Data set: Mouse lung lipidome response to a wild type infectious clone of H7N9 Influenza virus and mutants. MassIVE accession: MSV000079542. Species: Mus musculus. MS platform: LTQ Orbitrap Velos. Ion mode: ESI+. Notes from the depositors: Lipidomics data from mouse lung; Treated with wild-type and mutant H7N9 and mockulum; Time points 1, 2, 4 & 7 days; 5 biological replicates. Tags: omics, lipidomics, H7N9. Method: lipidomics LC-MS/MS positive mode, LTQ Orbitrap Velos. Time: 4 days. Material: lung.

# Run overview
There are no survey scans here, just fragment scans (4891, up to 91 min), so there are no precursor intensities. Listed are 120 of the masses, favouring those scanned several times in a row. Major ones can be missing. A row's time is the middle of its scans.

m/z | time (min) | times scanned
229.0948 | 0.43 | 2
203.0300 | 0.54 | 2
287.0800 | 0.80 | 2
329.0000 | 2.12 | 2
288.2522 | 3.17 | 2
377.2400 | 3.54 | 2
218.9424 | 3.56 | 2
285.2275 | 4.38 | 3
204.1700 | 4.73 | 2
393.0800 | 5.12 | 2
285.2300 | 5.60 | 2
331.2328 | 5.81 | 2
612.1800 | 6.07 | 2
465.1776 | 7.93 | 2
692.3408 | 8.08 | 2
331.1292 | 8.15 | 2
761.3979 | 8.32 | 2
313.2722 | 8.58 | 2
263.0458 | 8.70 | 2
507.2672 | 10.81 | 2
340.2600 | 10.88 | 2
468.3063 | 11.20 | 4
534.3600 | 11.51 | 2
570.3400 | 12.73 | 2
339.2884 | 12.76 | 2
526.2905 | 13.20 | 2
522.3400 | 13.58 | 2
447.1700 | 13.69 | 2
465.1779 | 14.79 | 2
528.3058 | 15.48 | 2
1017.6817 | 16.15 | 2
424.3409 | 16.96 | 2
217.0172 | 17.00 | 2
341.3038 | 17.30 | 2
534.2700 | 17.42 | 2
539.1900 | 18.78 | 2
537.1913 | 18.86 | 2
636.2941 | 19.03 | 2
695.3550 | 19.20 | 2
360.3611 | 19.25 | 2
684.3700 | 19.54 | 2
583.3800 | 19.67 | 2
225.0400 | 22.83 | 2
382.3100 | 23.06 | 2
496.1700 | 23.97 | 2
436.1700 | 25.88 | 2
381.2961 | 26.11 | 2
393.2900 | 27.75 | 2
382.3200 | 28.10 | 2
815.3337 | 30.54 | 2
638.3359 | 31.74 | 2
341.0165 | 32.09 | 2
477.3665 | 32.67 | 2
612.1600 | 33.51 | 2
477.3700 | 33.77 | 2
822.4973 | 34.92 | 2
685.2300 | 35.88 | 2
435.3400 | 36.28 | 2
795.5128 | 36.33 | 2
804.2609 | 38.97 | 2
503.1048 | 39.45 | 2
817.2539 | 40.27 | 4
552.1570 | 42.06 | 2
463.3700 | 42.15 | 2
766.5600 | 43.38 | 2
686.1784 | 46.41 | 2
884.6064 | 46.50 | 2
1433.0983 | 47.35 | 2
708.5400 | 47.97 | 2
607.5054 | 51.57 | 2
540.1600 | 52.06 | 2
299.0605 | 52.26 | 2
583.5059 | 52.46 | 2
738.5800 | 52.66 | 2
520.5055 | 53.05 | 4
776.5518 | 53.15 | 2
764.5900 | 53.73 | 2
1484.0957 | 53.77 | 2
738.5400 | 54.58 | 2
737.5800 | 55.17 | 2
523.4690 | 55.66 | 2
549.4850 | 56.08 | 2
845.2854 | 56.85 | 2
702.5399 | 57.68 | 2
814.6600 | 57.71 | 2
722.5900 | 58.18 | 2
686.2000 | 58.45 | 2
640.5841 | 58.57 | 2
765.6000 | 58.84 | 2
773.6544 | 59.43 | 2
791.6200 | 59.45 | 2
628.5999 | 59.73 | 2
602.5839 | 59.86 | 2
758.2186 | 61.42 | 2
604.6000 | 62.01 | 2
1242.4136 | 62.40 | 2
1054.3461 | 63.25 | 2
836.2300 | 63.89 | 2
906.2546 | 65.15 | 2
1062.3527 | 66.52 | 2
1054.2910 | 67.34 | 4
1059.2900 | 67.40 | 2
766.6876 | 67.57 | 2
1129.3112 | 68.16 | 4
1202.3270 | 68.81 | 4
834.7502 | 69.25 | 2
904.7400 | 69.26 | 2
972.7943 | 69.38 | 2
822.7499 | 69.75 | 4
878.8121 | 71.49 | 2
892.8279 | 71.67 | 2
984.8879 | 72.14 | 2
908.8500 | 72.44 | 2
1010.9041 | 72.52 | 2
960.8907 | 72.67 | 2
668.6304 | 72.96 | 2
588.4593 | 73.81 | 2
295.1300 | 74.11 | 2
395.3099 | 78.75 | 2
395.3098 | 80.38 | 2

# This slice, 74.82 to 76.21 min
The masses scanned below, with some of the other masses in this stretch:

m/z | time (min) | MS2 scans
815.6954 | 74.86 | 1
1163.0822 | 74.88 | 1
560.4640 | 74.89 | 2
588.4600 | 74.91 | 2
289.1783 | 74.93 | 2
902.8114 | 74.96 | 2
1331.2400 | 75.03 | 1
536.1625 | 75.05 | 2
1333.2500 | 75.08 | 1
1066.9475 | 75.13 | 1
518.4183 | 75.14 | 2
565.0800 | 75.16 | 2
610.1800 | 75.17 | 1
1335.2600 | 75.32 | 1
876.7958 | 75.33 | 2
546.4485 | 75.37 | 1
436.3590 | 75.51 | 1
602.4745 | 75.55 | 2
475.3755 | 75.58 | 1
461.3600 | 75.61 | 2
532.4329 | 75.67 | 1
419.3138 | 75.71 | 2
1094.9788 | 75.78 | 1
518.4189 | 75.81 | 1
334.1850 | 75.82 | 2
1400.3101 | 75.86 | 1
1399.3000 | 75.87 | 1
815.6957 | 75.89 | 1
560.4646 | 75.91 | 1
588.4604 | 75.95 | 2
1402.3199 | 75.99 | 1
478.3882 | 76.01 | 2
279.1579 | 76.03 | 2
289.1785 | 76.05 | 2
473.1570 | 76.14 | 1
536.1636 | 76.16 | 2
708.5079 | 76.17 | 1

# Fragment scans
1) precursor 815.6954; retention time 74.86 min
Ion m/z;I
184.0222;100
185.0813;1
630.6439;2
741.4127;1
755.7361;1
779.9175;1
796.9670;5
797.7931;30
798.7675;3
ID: Ion formula probably C47H96N2O6P+. A better scan would help confirm this. Some main peaks are unassigned, so the spectrum may be mixed.

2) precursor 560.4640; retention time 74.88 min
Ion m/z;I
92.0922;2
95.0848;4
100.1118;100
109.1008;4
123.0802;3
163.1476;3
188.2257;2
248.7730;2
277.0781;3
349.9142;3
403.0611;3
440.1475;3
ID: The ion is C35H62NO4+.
Peaks:
100.1118: C6H14N+
95.0848: C7H11+

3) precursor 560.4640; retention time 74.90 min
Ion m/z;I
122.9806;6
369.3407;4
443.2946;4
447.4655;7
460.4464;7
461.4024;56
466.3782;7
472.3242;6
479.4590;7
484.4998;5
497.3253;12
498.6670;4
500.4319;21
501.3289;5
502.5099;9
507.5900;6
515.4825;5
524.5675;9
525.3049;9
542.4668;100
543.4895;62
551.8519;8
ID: The ion is C35H62NO4+. A better scan would help confirm this. Some main peaks are unassigned, so the spectrum may be mixed.

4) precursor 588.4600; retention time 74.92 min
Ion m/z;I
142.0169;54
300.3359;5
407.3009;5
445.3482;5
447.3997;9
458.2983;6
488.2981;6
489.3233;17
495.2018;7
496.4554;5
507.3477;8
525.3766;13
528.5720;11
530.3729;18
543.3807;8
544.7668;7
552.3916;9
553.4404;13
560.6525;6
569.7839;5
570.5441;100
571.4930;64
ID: Ion formula probably C36H62NO5+. A better scan would help confirm this. Some main peaks are unassigned, so the spectrum may be mixed.

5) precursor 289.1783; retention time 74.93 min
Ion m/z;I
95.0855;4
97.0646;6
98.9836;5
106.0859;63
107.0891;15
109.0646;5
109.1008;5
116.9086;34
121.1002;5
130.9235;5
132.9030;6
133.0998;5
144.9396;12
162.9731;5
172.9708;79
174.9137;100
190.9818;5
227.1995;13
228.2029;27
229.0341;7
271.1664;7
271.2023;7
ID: Ion formula probably C18H25O3+. A better scan would help confirm this. Some main peaks are unassigned, so the spectrum may be mixed.

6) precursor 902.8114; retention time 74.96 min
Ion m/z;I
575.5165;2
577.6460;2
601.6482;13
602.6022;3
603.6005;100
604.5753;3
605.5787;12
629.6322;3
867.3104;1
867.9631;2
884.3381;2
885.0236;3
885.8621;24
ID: The ion is C57H108NO6+. A better scan would help confirm this.

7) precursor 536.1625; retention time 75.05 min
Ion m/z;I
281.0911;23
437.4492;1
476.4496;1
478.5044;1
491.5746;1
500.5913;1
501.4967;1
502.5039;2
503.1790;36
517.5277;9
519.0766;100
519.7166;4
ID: Likely siloxane background ion. A better scan would help confirm this.

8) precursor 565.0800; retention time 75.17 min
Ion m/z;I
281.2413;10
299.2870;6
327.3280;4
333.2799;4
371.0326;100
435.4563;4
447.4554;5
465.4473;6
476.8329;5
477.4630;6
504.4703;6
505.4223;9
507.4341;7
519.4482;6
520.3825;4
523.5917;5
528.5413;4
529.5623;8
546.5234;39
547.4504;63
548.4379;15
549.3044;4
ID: Ion formula probably C16H27N2O16P2+. A better scan would help confirm this.

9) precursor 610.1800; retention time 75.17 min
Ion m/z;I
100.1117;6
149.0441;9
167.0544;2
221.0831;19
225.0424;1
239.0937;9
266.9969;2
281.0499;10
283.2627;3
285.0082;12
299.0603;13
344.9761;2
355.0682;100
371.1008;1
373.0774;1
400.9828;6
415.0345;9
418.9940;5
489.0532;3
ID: Likely siloxane background ion.

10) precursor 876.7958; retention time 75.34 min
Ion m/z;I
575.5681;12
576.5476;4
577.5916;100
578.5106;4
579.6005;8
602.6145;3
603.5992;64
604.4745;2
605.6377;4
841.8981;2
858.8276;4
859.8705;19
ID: Ion C55H106NO6+, likely [M+NH4]+ of C55H102O6; structure open. Likely class: Glycerolipids. A better scan would help confirm this.
Peaks:
578.5106: C36H68NO4+
577.5916: C39H77O2+

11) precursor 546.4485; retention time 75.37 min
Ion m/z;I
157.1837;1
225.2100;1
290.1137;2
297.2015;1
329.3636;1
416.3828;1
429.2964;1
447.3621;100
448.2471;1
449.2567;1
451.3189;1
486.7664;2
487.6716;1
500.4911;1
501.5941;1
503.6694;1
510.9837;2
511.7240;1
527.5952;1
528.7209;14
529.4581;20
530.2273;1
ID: Formula candidates: C34H60NO4+, score 0.10.

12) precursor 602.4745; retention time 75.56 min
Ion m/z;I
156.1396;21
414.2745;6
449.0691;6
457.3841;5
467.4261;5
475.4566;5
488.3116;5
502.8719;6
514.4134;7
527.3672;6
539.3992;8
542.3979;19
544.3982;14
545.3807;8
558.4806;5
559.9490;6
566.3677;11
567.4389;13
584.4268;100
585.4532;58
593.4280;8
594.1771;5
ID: Ion formula probably C37H64NO5+.

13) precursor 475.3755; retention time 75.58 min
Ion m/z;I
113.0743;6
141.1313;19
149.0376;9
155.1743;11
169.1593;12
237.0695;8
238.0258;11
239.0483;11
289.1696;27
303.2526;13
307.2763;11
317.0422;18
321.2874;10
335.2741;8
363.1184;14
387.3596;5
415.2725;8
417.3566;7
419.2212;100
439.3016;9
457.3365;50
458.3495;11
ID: Ion formula probably C30H51O4+. A better scan would help confirm this. Some main peaks are unassigned, so the spectrum may be mixed.

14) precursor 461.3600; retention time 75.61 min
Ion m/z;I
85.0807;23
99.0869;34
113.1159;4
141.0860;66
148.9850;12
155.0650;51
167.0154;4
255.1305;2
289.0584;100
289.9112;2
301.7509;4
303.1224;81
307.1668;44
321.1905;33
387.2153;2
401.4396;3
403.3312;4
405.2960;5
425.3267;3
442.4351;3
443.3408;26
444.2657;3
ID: The ion is C29H49O4+. A better scan would help confirm this. Some main peaks are unassigned, so the spectrum may be mixed.

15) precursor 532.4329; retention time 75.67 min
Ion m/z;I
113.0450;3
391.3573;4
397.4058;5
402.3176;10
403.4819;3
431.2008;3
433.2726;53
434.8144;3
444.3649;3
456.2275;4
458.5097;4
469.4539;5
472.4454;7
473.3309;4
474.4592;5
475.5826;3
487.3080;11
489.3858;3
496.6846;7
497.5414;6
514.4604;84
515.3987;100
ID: Ion formula probably C33H58NO4+. A better scan would help confirm this.

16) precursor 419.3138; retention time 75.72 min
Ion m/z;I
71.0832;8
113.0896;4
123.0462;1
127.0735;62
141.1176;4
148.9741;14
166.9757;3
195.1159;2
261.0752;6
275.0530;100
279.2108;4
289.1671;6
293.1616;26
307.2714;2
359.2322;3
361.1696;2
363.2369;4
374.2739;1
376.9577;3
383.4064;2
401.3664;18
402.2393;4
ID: The ion is C26H43O4+. A better scan would help confirm this. Some main peaks are unassigned, so the spectrum may be mixed.

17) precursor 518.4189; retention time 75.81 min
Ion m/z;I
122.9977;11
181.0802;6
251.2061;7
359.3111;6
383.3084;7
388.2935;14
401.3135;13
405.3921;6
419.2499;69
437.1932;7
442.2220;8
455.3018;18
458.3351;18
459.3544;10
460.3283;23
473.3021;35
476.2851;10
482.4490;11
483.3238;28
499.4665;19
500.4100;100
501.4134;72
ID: Ion formula probably C32H56NO4+.

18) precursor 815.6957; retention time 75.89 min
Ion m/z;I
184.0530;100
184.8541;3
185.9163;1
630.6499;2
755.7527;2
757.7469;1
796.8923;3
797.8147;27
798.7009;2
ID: Ion formula probably C47H96N2O6P+. A better scan would help confirm this.

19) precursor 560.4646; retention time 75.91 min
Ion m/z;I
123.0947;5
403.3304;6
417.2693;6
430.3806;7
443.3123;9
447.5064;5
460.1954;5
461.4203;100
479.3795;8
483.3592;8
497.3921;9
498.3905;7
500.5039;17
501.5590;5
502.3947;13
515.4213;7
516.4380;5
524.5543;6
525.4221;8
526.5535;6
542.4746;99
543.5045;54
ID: The ion is C35H62NO4+. A better scan would help confirm this.

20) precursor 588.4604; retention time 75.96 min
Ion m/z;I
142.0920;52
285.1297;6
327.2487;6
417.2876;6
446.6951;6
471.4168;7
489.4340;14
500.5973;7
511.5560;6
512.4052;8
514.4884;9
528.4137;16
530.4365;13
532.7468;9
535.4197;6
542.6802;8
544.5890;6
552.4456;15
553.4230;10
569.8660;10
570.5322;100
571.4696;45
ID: Ion formula probably C36H62NO5+. A better scan would help confirm this.

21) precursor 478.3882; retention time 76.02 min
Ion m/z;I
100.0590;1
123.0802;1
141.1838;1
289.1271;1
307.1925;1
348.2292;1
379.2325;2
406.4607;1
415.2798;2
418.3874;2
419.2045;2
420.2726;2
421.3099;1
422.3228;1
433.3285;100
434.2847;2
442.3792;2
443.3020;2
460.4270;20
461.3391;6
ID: Formula candidates: C29H52NO4+, score 0.25.

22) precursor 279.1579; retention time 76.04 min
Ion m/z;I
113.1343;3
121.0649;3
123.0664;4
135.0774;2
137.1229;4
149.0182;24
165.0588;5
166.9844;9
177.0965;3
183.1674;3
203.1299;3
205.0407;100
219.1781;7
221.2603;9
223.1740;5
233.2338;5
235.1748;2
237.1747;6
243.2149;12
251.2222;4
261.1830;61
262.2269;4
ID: Ion formula probably C16H23O4+. Some main peaks are unassigned, so the spectrum may be mixed.

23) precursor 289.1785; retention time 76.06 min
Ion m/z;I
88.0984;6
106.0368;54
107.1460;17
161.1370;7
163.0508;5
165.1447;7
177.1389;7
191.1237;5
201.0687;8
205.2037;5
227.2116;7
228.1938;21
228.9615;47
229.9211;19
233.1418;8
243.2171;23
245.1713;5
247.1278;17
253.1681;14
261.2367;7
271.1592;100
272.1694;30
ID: Ion formula probably C18H25O3+. A better scan would help confirm this. Some main peaks are unassigned, so the spectrum may be mixed.

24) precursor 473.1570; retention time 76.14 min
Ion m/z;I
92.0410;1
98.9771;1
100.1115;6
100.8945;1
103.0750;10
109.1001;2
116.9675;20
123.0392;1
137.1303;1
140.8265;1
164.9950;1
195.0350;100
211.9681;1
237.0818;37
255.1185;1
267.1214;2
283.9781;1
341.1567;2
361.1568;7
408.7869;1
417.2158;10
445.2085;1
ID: Low-mass fragments fit 103.0750 C5H11O2+, 100.1115 C6H14N+.

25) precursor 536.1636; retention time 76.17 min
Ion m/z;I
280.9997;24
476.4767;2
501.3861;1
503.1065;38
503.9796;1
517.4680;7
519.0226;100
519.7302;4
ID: Likely siloxane background ion. A better scan would help confirm this.

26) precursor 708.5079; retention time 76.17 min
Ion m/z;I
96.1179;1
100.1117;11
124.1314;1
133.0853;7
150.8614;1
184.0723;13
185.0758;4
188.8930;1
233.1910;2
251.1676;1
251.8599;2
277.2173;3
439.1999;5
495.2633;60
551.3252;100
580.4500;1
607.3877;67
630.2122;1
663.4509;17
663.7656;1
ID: Losses from the precursor: C2H7N to 663.4509. Low-mass fragments fit 133.0853 C6H13O3+, 100.1117 C6H14N+.

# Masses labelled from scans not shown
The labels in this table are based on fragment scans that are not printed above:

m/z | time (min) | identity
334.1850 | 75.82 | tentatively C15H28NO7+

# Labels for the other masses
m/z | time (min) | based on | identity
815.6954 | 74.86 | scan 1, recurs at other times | tentatively C47H96N2O6P+ (the spectrum may be mixed) (perhaps background, or a peak's tail)
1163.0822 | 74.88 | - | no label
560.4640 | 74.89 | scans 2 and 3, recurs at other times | C35H62NO4+ (perhaps background, or a peak's tail)
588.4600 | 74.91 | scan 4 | tentatively C36H62NO5+ (the spectrum may be mixed)
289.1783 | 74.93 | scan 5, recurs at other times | tentatively C18H25O3+ (the spectrum may be mixed) (perhaps background, or a peak's tail)
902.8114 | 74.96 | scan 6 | probably C57H108NO6+
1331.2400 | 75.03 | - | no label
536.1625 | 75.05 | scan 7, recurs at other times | probably a siloxane background ion (perhaps background, or a peak's tail)
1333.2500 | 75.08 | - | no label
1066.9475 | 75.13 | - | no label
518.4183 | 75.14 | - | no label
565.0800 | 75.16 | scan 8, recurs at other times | tentatively C16H27N2O16P2+ (perhaps background, or a peak's tail)
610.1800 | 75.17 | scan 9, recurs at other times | probably a siloxane background ion (perhaps background, or a peak's tail)
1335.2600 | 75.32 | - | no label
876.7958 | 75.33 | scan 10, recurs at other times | probably C55H102O6 [M+NH4]+ (perhaps background, or a peak's tail)
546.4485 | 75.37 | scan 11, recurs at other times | no label (perhaps background, or a peak's tail)
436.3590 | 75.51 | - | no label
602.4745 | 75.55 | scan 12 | tentatively C37H64NO5+
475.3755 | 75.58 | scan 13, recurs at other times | tentatively C30H51O4+ (the spectrum may be mixed) (perhaps background, or a peak's tail)
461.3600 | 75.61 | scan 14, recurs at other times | probably C29H49O4+ (the spectrum may be mixed) (perhaps background, or a peak's tail)
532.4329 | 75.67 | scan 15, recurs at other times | tentatively C33H58NO4+ (perhaps background, or a peak's tail)
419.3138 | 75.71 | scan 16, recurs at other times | probably C26H43O4+ (the spectrum may be mixed) (perhaps background, or a peak's tail)
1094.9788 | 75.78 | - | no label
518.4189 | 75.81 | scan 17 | tentatively C32H56NO4+
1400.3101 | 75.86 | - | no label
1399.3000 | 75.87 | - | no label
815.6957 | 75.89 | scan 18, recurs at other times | tentatively C47H96N2O6P+ (perhaps background, or a peak's tail)
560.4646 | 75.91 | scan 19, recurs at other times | probably C35H62NO4+ (perhaps background, or a peak's tail)
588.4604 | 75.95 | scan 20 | tentatively C36H62NO5+
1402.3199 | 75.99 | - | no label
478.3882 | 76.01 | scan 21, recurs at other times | no label (perhaps background, or a peak's tail)
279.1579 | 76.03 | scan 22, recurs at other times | tentatively C16H23O4+ (the spectrum may be mixed) (perhaps background, or a peak's tail)
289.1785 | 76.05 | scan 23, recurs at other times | tentatively C18H25O3+ (the spectrum may be mixed) (perhaps background, or a peak's tail)
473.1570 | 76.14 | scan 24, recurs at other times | no label (perhaps background, or a peak's tail)
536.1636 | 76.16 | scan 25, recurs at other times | probably a siloxane background ion (perhaps background, or a peak's tail)
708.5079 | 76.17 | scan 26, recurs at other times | no label (perhaps background, or a peak's tail)